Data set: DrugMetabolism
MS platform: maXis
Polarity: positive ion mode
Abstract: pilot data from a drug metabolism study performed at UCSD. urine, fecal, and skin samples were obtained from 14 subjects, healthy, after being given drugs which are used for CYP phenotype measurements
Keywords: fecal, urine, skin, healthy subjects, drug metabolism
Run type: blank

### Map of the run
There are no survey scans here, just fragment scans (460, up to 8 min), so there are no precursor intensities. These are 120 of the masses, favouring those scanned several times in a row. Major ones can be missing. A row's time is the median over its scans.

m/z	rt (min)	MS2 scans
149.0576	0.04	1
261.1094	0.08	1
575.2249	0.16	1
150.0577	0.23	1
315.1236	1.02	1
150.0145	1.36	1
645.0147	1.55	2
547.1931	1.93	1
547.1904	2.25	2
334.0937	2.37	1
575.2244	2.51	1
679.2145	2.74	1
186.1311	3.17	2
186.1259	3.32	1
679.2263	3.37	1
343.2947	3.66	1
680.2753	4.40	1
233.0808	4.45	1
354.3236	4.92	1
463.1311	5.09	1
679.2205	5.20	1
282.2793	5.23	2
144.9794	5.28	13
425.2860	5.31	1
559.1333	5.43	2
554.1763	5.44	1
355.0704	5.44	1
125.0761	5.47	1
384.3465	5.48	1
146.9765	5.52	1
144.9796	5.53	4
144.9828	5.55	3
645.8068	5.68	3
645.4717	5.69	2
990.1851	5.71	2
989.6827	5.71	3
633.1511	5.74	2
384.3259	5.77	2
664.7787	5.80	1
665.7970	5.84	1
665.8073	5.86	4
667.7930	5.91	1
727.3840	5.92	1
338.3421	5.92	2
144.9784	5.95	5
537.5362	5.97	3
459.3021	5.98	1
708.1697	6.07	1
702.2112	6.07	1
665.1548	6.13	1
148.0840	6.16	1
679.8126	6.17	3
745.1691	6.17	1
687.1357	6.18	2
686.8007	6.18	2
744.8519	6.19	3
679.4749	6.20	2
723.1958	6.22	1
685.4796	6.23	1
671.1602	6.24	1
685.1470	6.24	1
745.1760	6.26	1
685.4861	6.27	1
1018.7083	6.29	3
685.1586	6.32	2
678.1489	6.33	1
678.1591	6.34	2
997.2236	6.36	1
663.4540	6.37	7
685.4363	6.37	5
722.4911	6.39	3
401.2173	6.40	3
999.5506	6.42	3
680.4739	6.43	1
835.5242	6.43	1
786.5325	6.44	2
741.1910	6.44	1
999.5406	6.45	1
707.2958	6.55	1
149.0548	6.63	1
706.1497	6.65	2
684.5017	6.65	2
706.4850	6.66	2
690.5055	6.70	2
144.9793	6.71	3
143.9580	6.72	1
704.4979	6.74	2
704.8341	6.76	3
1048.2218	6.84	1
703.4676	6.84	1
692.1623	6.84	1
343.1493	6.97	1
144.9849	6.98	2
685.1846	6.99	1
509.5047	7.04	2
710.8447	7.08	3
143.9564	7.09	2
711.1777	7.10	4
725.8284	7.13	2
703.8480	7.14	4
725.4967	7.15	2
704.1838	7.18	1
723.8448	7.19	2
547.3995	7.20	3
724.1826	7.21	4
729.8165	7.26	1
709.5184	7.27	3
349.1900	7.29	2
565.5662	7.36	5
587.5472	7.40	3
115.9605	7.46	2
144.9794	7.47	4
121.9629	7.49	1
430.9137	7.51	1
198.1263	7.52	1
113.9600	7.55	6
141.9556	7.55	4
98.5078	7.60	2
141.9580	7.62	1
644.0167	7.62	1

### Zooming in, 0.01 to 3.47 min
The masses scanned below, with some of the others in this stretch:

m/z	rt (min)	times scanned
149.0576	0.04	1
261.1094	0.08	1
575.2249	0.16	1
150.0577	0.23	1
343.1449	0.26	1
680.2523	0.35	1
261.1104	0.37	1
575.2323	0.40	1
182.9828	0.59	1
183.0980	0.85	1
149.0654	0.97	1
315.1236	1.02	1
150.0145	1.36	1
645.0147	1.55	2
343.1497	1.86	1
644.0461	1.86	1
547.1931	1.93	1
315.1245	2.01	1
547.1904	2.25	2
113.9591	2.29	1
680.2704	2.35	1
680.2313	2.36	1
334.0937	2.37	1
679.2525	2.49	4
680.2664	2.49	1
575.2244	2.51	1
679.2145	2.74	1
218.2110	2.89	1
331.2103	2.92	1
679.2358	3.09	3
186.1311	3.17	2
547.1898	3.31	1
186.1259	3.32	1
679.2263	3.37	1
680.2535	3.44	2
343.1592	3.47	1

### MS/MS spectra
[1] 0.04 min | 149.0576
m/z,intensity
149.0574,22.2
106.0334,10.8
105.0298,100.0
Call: Ion C7H10NaO2+, likely [M+Na]+ of C7H10O2; structure open. This scan alone may not settle the call.
Annotated peaks:
  105.0298 = C5H6NaO+
  149.0574 = C7H10NaO2+ (precursor)

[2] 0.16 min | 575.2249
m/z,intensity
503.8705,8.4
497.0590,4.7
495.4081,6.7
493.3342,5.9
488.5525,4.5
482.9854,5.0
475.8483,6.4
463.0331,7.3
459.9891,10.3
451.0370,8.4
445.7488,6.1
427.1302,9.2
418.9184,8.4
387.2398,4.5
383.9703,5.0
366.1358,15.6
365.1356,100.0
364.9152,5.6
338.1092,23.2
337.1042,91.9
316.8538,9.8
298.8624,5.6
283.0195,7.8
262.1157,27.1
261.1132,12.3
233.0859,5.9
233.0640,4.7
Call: Ion C31H36NaO9+, likely [M+Na]+ of C31H36O9; structure open. This scan alone may not settle the call.
Annotated peaks:
  261.1132 = C15H17O4+

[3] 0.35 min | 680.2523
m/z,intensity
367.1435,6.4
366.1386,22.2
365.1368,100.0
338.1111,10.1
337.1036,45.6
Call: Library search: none. Tentative formulas, best first: C32H42NO15+, score 0.11.

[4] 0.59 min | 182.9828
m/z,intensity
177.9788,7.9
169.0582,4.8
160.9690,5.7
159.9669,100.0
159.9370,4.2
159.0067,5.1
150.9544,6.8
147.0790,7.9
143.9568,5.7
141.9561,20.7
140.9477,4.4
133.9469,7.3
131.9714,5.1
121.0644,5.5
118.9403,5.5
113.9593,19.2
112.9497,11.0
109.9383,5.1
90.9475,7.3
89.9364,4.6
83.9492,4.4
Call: Likely inorganic or metal-containing ion.

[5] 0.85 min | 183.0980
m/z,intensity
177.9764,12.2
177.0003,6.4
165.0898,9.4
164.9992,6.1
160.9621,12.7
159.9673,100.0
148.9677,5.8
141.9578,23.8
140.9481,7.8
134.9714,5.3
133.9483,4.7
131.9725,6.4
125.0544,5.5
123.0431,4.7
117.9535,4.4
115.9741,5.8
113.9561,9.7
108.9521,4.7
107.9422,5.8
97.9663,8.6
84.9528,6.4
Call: Likely inorganic or metal-containing ion. This scan alone may not settle the call.

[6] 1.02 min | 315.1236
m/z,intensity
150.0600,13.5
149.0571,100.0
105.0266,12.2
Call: Ion formula C18H19O5+; adduct and structure open. This scan alone may not settle the call. Some main peaks are unassigned, so the spectrum may be mixed.

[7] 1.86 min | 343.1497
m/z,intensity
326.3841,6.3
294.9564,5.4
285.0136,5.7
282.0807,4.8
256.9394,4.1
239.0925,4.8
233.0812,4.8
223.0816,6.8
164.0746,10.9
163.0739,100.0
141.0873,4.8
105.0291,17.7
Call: [M+H]+ of C20H22O5; best candidate, uncertain: Di(propylene glycol) dibenzoate, CC(COCC(C)OC(=O)c1ccccc1)OC(=O)c1ccccc1. Class: Benzene and substituted derivatives. This scan alone may not settle the call.
Structure candidates for C20H22O5 [M+H]+, most likely first:
  Di(propylene glycol) dibenzoate, CC(COCC(C)OC(=O)c1ccccc1)OC(=O)c1ccccc1 0.55
  2-(2-benzoyloxypropoxy)propyl benzoate, CC(COC(=O)c1ccccc1)OCC(C)OC(=O)c1ccccc1 0.09
  3-(3-benzoyloxypropoxy)propyl benzoate, O=C(OCCCOCCCOC(=O)c1ccccc1)c1ccccc1 0.08
  2-(1-benzoyloxypropan-2-yloxy)propyl benzoate, CC(COC(=O)c1ccccc1)OC(C)COC(=O)c1ccccc1 0.07
  none of these 0.21
Annotated peaks:
  163.0739 = C10H11O2+
  233.0812 = C13H13O4+
  239.0925 = C12H15O5+

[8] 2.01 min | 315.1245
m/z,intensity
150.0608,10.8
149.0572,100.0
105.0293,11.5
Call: Ion formula probably C18H19O5+. This scan alone may not settle the call. Some main peaks are unassigned, so the spectrum may be mixed.

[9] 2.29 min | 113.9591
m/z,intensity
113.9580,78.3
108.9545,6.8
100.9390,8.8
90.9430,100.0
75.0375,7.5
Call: Likely inorganic or metal-containing ion.

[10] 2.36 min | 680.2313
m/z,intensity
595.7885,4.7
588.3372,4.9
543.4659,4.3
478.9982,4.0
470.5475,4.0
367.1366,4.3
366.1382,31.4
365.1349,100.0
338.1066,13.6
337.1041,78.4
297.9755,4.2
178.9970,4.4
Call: [2M+NH4]+ of C16H17N3O3S; best candidate, uncertain: COc1c(C)cnc(CS(=O)c2nc3ccc(O)cc3[nH]2)c1C. Another ion of the same compound would help confirm this.

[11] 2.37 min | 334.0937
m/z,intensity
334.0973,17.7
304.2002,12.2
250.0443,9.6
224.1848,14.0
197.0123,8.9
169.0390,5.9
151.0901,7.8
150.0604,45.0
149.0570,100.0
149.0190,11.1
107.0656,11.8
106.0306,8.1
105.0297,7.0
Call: Ion formula probably C16H16NO7+. This scan alone may not settle the call. Some main peaks are unassigned, so the spectrum may be mixed.

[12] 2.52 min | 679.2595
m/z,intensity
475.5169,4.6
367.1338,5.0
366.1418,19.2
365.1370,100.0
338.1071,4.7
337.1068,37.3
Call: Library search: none. Tentative formulas, best first: C33H43O15+, score 0.47.

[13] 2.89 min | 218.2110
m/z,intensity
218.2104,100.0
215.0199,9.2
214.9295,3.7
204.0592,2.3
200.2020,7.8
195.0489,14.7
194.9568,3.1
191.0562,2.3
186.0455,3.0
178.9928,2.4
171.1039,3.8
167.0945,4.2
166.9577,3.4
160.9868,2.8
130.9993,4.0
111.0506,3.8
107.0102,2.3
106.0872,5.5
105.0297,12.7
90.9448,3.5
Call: Ion formula probably C12H28NO2+. This scan alone may not settle the call.

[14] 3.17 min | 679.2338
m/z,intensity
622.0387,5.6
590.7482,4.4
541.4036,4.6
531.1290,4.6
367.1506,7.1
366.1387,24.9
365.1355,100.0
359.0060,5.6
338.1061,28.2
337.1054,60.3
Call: Ion formula probably C34H40NaO13+. Another ion of the same compound would help confirm this.
Annotated peaks:
  531.1290 = C27H24NaO10+

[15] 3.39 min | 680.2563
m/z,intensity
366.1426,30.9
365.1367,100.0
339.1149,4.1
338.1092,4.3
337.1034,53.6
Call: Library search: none. Tentative formulas, best first: C32H42NO15+, score 0.18.

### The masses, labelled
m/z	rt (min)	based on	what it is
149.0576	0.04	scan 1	probably C7H10O2 [M+Na]+
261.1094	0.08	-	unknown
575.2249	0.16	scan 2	probably C31H36O9 [M+Na]+
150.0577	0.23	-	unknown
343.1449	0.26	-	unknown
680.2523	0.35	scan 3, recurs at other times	unknown (perhaps background, or a peak's tail)
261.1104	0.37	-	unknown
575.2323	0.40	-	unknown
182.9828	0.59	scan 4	probably an inorganic or metal-containing ion
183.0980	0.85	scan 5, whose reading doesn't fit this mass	unknown
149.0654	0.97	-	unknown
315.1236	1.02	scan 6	probably C18H19O5+ (the spectrum may be mixed)
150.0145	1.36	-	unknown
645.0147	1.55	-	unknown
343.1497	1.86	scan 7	tentatively Di(propylene glycol) dibenzoate, C20H22O5 [M+H]+, usually a lab contaminant
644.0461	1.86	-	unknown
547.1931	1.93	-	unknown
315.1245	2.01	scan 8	tentatively C18H19O5+ (the spectrum may be mixed)
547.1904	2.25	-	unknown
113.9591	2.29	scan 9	probably an inorganic or metal-containing ion
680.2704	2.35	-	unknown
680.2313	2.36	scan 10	tentatively COc1c(C)cnc(CS(=O)c2nc3ccc(O)cc3[nH]2)c1C, C16H17N3O3S [2M+NH4]+
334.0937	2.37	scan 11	tentatively C16H16NO7+ (the spectrum may be mixed)
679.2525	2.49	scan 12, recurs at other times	unknown (perhaps background, or a peak's tail)
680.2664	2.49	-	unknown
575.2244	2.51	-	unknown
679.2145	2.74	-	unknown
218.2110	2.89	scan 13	tentatively C12H28NO2+
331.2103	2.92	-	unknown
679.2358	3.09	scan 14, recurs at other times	tentatively C34H40NaO13+ (perhaps background, or a peak's tail)
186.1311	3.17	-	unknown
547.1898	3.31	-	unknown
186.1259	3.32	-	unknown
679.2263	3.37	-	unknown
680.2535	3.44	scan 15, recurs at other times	unknown (perhaps background, or a peak's tail)
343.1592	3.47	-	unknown